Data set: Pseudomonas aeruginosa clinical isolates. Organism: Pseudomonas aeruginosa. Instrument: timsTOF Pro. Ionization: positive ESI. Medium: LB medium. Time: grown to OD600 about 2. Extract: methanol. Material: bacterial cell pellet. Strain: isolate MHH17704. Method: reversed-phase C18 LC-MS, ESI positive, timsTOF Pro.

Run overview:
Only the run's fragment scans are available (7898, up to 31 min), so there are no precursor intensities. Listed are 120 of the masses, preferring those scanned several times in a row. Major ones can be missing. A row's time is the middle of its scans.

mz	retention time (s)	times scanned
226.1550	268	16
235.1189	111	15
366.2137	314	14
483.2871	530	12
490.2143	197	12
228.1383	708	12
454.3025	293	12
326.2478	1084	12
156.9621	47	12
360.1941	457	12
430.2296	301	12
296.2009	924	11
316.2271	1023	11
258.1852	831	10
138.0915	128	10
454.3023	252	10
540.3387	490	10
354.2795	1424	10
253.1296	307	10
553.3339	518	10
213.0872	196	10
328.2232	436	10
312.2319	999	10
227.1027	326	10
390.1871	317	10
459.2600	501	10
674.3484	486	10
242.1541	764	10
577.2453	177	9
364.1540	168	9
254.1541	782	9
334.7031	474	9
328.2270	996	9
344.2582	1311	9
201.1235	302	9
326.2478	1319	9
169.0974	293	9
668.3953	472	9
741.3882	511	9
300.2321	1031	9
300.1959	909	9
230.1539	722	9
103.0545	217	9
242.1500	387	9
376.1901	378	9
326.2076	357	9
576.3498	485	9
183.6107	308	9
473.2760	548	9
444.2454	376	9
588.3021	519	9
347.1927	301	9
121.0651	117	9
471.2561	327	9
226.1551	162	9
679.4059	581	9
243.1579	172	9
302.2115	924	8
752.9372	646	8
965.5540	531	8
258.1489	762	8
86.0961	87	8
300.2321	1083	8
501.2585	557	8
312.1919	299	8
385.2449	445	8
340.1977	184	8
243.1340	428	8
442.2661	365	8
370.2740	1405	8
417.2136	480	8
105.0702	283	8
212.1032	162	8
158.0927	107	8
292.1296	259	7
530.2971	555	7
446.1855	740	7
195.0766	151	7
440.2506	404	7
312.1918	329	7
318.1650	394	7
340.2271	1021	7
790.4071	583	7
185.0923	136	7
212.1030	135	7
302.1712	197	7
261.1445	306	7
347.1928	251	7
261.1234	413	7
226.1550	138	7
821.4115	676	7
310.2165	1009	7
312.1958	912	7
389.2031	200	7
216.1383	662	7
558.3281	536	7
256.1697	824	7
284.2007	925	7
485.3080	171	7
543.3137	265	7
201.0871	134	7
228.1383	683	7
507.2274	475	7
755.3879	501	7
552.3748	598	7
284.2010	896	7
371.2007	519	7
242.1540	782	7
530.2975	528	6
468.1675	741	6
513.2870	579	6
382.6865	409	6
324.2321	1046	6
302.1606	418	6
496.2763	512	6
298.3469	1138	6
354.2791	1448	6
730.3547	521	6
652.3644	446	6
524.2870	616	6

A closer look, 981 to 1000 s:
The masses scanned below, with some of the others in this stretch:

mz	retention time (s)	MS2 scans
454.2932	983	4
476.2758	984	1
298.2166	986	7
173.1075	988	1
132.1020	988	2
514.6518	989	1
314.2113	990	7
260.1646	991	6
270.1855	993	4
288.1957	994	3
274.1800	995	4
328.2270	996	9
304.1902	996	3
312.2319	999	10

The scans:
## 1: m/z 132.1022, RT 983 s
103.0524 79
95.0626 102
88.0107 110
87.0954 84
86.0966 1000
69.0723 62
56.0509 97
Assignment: Likely Isoleucine, CCC(C)C(N)C(=O)O or a close isomer (C6H13NO2, [M+H]+). A better scan would help confirm this. Confidence 0.75.
Peaks: 86.0966 C5H12N+ (CH2O2 lost)

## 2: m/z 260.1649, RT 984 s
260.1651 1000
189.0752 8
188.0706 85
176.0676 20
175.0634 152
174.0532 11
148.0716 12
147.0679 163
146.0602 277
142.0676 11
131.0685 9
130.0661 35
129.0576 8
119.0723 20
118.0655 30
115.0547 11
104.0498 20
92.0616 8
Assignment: Neutral formula C16H21NO2 ([M+H]+); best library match 2-heptyl-3-hydroxy-4(1H)-Quinolone, SMILES CCCCCCCc1[nH]c2ccccc2c(=O)c1O.
Peaks: 260.1651 C16H22NO2+ precursor; 188.0706 C11H10NO2+ (*CCc1[nH]c2ccccc2c(=O)c1O); 175.0634 C10H9NO2+•; 147.0679 C9H9NO+•; 146.0602 C9H8NO+ (C7H14O lost); 130.0661 C9H8N+ (C7H14O2 lost); 118.0655 C8H8N+ (C8H14O2 lost); 104.0498 C7H6N+ (C9H16O2 lost)

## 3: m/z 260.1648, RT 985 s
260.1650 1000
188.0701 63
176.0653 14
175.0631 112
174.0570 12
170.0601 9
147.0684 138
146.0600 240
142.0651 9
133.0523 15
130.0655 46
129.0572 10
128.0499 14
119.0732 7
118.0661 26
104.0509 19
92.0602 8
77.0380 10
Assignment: [M+H]+ of 2-heptyl-3-hydroxy-4(1H)-Quinolone (C16H21NO2); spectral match. CCCCCCCc1[nH]c2ccccc2c(=O)c1O.
Peaks: 260.1650 C16H22NO2+ precursor; 188.0701 C11H10NO2+ (*CCc1[nH]c2ccccc2c(=O)c1O); 175.0631 C10H9NO2+•; 147.0684 C9H9NO+•; 146.0600 C9H8NO+ (C7H14O lost); 130.0655 C9H8N+ (C7H14O2 lost); 118.0661 C8H8N+ (C8H14O2 lost)

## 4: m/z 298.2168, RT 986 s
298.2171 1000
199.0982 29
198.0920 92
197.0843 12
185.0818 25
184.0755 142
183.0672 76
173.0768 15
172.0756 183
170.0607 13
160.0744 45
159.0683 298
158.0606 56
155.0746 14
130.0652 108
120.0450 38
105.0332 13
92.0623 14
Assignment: Tentative formulas, best first: C20H28NO+ 0.91. Top candidate: [M+H]+ of C20H27NO. Under C20H28NO+: fragment formulas: 198.0920 C13H12NO+, 184.0755 C12H10NO+, 172.0756 C11H10NO+, 170.0607 C11H8NO+, 158.0606 C10H8NO+, 130.0652 C9H8N+, 120.0450 C7H6NO+, 105.0332 C7H5O+. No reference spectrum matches.

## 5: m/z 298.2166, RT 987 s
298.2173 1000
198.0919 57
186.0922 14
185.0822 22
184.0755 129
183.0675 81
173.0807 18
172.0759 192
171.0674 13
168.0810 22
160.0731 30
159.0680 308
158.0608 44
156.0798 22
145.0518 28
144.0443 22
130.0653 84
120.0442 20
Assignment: Tentative formulas, best first: C20H28NO+ 0.90. Top candidate: [M+H]+ of C20H27NO. Under C20H28NO+: peaks explained: 198.0919 C13H12NO+, 186.0922 C12H12NO+, 184.0755 C12H10NO+, 172.0759 C11H10NO+, 168.0810 C12H10N+, 158.0608 C10H8NO+, 144.0443 C9H6NO+, 130.0653 C9H8N+, 120.0442 C7H6NO+. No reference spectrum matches.

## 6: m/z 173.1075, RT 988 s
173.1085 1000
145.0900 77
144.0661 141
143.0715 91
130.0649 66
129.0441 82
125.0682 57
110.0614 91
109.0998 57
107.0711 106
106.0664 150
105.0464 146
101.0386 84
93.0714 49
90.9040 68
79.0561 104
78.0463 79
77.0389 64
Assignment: Ion formula probably C11H13N2+. A better scan would help confirm this.

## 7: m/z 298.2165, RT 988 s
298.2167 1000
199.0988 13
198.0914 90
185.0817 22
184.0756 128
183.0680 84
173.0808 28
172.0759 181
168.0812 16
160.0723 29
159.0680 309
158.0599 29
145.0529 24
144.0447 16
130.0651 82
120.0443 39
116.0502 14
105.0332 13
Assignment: Formula C20H27NO ([M+H]+), rings plus double bonds: 8. No structure assigned.
Peaks: 298.2167 C20H28NO+ precursor; 198.0914 C13H12NO+ (C7H16 lost); 184.0756 C12H10NO+ (C8H18 lost); 172.0759 C11H10NO+ (C9H18 lost); 168.0812 C12H10N+ (C8H18O lost); 159.0680 C10H9NO+•; 158.0599 C10H8NO+ (C10H20 lost); 144.0447 C9H6NO+ (C11H22 lost); 130.0651 C9H8N+ (C11H20O lost); 120.0443 C7H6NO+ (C13H22 lost); 116.0502 C8H6N+ (C12H22O lost); 105.0332 C7H5O+ (C13H23N lost)

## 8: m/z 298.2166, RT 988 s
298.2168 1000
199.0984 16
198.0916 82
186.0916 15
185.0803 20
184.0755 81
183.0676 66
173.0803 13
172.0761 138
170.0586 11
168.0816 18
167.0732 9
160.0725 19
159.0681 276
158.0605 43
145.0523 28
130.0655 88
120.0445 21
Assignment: Ion C20H28NO+, likely [M+H]+ of C20H27NO; structure open. Confidence 0.98. Class: Quinolines and derivatives.
Peaks: 298.2168 C20H28NO+ precursor; 198.0916 C13H12NO+ (C7H16 lost); 186.0916 C12H12NO+ (C8H16 lost); 184.0755 C12H10NO+ (C8H18 lost); 172.0761 C11H10NO+ (C9H18 lost); 168.0816 C12H10N+ (C8H18O lost); 159.0681 C10H9NO+•; 158.0605 C10H8NO+ (C10H20 lost); 145.0523 C9H7NO+•; 130.0655 C9H8N+ (C11H20O lost); 120.0445 C7H6NO+ (C13H22 lost)

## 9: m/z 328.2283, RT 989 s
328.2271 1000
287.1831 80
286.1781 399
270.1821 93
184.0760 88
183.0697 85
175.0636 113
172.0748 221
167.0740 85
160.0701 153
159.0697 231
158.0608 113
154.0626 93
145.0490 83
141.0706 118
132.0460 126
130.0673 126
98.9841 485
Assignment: Ion formula C21H30NO2+; adduct and structure open. A better scan would help confirm this.

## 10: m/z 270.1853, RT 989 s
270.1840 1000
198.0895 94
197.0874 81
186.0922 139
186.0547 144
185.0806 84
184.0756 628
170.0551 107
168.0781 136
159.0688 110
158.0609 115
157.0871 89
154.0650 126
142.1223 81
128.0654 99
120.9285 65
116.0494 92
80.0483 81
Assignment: Tentative formulas, best first: C18H24NO+ 0.54. Top candidate: [M+H]+ of C18H23NO. Under C18H24NO+: fragments: 186.0922 C12H12NO+, 184.0756 C12H10NO+, 158.0609 C10H8NO+, 154.0650 C11H8N+, 142.1223 C8H16NO+, 116.0494 C8H6N+. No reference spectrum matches.

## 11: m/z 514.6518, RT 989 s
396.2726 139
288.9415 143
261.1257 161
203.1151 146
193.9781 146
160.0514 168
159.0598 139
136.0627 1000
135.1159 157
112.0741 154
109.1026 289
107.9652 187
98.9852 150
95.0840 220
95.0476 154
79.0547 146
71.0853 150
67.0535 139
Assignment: By mass alone: 79.0547 C6H7+, 71.0853 C5H11+. No confident formula. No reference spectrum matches.

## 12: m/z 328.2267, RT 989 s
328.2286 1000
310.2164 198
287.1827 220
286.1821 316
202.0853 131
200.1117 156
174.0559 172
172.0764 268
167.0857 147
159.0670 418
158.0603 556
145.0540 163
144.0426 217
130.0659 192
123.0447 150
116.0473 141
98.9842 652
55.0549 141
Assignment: Ion formula probably C21H30NO2+.

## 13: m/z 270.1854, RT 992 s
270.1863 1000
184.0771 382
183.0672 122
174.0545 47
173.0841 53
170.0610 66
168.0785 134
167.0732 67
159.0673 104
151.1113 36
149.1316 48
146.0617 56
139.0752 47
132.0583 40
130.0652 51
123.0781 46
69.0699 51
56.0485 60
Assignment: By mass alone: 130.0652 C9H8N+, 69.0699 C5H9+. No confident formula. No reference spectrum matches.

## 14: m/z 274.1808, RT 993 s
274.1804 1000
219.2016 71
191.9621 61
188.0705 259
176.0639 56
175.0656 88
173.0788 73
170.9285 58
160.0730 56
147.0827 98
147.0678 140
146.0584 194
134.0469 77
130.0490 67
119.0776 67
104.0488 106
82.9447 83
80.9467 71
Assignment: Ion formula C17H24NO2+; adduct and structure open. A better scan would help confirm this.

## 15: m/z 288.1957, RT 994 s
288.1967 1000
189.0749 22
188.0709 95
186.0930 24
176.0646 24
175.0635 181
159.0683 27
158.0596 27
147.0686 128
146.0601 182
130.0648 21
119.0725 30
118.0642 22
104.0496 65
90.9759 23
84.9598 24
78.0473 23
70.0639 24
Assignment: Ion formula C18H26NO2+; adduct and structure open. Confidence 1.00.
Peaks: 288.1967 C18H26NO2+ precursor; 188.0709 C11H10NO2+ (C7H16 lost); 175.0635 C10H9NO2+•; 159.0683 C10H9NO+•; 158.0596 C10H8NO+ (C8H18O lost); 147.0686 C9H9NO+•; 146.0601 C9H8NO+ (C9H18O lost); 130.0648 C9H8N+ (C9H18O2 lost); 119.0725 C8H9N+•; 104.0496 C7H6N+ (C11H20O2 lost); 78.0473 C6H6+•

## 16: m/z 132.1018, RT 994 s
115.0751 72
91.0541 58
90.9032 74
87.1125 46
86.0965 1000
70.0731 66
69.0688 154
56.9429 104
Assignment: Ion C6H14NO2+, likely [M+H]+ of C6H13NO2; structure open. Confidence 0.98. Class: Carboxylic acids and derivatives.
Peaks: 115.0751 C6H11O2+ (NH3 lost); 86.0965 C5H12N+ (CH2O2 lost)
Chance of each structure for C6H13NO2 [M+H]+: Leucine, CC(C)CC(N)C(=O)O 0.34; Norleucine, CCCCC(N)C(=O)O 0.04; Isoleucine, CCC(C)C(N)C(=O)O 0.03; other 0.59

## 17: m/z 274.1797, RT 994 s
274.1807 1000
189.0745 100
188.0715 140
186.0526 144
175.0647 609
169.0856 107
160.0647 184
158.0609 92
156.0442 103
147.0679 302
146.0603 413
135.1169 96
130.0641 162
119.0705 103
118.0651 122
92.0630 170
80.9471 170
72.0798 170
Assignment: Ion C17H24NO2+, likely [M+H]+ of C17H23NO2; structure open.

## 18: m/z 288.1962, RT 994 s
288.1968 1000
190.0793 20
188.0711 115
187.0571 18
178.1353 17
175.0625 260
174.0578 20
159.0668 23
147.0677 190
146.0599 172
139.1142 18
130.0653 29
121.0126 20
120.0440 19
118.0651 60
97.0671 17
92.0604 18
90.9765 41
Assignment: Ion formula C18H26NO2+; adduct and structure open. Confidence 1.00. Class: Quinolines and derivatives.
Peaks: 288.1968 C18H26NO2+ precursor; 188.0711 C11H10NO2+ (C7H16 lost); 175.0625 C10H9NO2+•; 147.0677 C9H9NO+•; 146.0599 C9H8NO+ (C9H18O lost); 130.0653 C9H8N+ (C9H18O2 lost); 120.0440 C7H6NO+ (C11H20O lost); 118.0651 C8H8N+ (C10H18O2 lost)

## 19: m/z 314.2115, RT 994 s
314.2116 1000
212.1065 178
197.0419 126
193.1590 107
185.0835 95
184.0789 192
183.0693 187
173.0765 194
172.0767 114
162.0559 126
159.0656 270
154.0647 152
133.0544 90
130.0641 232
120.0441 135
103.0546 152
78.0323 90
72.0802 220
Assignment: Ion C20H28NO2+, likely [M+H]+ of C20H27NO2; structure open.

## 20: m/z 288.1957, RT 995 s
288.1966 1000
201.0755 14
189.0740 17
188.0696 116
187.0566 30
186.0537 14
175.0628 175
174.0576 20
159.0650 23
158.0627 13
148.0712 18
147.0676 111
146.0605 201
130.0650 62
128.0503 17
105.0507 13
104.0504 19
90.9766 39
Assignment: Ion formula C18H26NO2+; adduct and structure open. Confidence 1.00. Class: Quinolines and derivatives.
Peaks: 288.1966 C18H26NO2+ precursor; 175.0628 C10H9NO2+•; 147.0676 C9H9NO+•; 146.0605 C9H8NO+ (C9H18O lost); 130.0650 C9H8N+ (C9H18O2 lost); 128.0503 C9H6N+ (C9H20O2 lost); 104.0504 C7H6N+ (C11H20O2 lost)

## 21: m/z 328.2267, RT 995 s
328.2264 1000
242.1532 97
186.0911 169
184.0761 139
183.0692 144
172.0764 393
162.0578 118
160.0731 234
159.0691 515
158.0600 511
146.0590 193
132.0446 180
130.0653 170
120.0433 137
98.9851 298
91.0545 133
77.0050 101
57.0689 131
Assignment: Ion C21H30NO2+, likely [M+H]+ of C21H29NO2; structure open.

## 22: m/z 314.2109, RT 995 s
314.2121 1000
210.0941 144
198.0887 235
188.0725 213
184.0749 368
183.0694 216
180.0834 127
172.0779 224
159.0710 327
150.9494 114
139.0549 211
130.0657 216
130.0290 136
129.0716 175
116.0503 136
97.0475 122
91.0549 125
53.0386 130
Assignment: By mass alone: 139.0549 C11H7+, 130.0657 C9H8N+, 91.0549 C7H7+, 53.0386 C4H5+. No confident formula. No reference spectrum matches.

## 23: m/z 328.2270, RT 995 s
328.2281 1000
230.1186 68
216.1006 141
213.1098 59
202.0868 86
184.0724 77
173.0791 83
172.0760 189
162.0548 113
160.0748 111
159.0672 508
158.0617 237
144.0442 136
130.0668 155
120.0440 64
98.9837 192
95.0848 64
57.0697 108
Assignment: Ion C21H30NO2+, likely [M+H]+ of C21H29NO2; structure open. A better scan would help confirm this. Confidence 0.76.
Peaks: 328.2281 C21H30NO2+ precursor; 230.1186 C14H16NO2+ (C7H14 lost); 202.0868 C12H12NO2+ (C9H18 lost); 172.0760 C11H10NO+ (C10H20O lost); 162.0548 C9H8NO2+ (C12H22 lost); 159.0672 C10H9NO+•; 144.0442 C9H6NO+ (C12H24O lost); 120.0440 C7H6NO+; 95.0848 C7H11+; 57.0697 C4H9+

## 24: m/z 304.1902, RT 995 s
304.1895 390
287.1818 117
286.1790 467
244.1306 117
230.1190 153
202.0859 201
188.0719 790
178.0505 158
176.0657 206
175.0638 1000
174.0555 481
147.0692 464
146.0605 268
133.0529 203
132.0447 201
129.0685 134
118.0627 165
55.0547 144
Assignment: Ion formula probably C18H26NO3+. A better scan would help confirm this. Confidence 0.87.
Peaks: 304.1895 C18H26NO3+ precursor; 202.0859 C12H12NO2+ (C6H14O lost); 188.0719 C11H10NO2+ (C7H16O lost); 178.0505 C9H8NO3+ (C9H18 lost); 175.0638 C10H9NO2+•; 174.0555 C10H8NO2+ (C8H18O lost); 146.0605 C9H8NO+ (C9H18O2 lost); 133.0529 C8H7NO+•; 132.0447 C8H6NO+ (C10H20O2 lost); 55.0547 C4H7+

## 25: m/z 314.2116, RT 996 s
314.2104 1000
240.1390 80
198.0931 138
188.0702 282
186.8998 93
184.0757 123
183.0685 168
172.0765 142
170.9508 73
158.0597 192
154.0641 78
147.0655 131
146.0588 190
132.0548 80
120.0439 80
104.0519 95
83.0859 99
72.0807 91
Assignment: By mass alone: 83.0859 C6H11+, 72.0807 C4H10N+. No confident formula. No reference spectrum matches.

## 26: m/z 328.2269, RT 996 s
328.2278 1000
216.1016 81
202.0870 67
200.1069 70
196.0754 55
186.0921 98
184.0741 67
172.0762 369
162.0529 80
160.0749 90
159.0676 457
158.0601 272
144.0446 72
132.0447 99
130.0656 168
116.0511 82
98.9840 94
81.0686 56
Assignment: Ion C21H30NO2+, likely [M+H]+ of C21H29NO2; structure open. Confidence 0.80.
Peaks: 328.2278 C21H30NO2+ precursor; 216.1016 C13H14NO2+ (C8H16 lost); 202.0870 C12H12NO2+ (C9H18 lost); 200.1069 C13H14NO+ (C8H16O lost); 186.0921 C12H12NO+ (C9H18O lost); 172.0762 C11H10NO+ (C10H20O lost); 160.0749 C10H10NO+ (C11H20O lost); 159.0676 C10H9NO+•; 158.0601 C10H8NO+ (C11H22O lost); 144.0446 C9H6NO+ (C12H24O lost); 132.0447 C8H6NO+ (C13H24O lost); 130.0656 C9H8N+ (C12H22O2 lost)
Chance of each structure for C21H29NO2 [M+H]+: CCCCCCCCCCC=Cc1cc(=O)c2ccccc2n1O (in silico) 0.06; 1-hydroxy-3-methyl-2-[(E)-undec-2-enyl]quinolin-4-one, CCCCCCCCC=CCc1c(C)c(=O)c2ccccc2n1O 0.05; other 0.89

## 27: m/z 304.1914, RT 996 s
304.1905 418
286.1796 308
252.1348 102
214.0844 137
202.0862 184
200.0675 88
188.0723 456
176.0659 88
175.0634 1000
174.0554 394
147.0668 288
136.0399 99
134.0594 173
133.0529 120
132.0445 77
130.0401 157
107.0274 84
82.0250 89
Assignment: Ion formula probably C18H26NO3+. Confidence 0.89. Class: Quinolines and derivatives.
Peaks: 304.1905 C18H26NO3+ precursor; 286.1796 C18H24NO2+ (H2O lost); 202.0862 C12H12NO2+ (C6H14O lost); 175.0634 C10H9NO2+•; 174.0554 C10H8NO2+ (C8H18O lost); 136.0399 C7H6NO2+ (C11H20O lost); 134.0594 C8H8NO+ (C10H18O2 lost); 133.0529 C8H7NO+•; 132.0445 C8H6NO+ (C10H20O2 lost)

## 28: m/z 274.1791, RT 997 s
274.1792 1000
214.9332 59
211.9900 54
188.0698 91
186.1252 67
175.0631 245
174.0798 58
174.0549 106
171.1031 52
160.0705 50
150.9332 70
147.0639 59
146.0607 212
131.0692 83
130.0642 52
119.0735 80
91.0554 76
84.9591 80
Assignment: Ion formula C17H24NO2+; adduct and structure open. A better scan would help confirm this.

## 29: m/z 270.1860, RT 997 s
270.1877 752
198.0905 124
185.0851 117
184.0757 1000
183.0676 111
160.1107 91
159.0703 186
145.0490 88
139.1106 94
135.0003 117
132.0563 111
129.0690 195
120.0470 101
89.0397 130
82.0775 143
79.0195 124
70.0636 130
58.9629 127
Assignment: Tentative formulas, best first: C18H24NO+ 0.23. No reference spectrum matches.

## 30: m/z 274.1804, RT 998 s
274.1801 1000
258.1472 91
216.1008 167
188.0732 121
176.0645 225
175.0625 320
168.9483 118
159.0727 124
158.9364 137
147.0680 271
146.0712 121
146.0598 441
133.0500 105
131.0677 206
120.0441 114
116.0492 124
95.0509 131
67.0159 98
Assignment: Ion C17H24NO2+, likely [M+H]+ of C17H23NO2; structure open.

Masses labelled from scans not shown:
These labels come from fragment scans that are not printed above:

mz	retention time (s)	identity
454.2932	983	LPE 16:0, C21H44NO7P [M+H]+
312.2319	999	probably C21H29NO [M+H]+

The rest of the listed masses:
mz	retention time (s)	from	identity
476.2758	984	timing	probably [M+Na]+ of the molecule that gives 454.2932 (LPE 16:0)
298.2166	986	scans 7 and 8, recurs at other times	probably C20H27NO [M+H]+ (perhaps background, or a peak's tail)
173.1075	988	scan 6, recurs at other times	tentatively C11H13N2+ (perhaps background, or a peak's tail)
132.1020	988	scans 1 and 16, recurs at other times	likely Isoleucine or an isomer, C6H13NO2 [M+H]+ (perhaps background, or a peak's tail)
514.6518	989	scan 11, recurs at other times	no label (perhaps background, or a peak's tail)
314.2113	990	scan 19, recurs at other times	probably C20H27NO2 [M+H]+ (perhaps background, or a peak's tail)
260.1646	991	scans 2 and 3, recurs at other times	putatively 2-heptyl-3-hydroxy-4(1H)-Quinolone, C16H21NO2 [M+H]+ (perhaps background, or a peak's tail)
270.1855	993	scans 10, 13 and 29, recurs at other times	no label (perhaps background, or a peak's tail)
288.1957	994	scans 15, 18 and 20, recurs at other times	C18H26NO2+ (perhaps background, or a peak's tail)
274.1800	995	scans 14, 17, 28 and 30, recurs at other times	probably C17H23NO2 [M+H]+ (perhaps background, or a peak's tail)
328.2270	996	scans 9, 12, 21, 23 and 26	probably C21H29NO2 [M+H]+
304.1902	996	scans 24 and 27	tentatively C18H26NO3+

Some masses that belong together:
- At 983 s, 2 masses probably come from one molecule, LPE 16:0 (C21H44NO7P): 454.2932 [M+H]+ and 476.2758 [M+Na]+.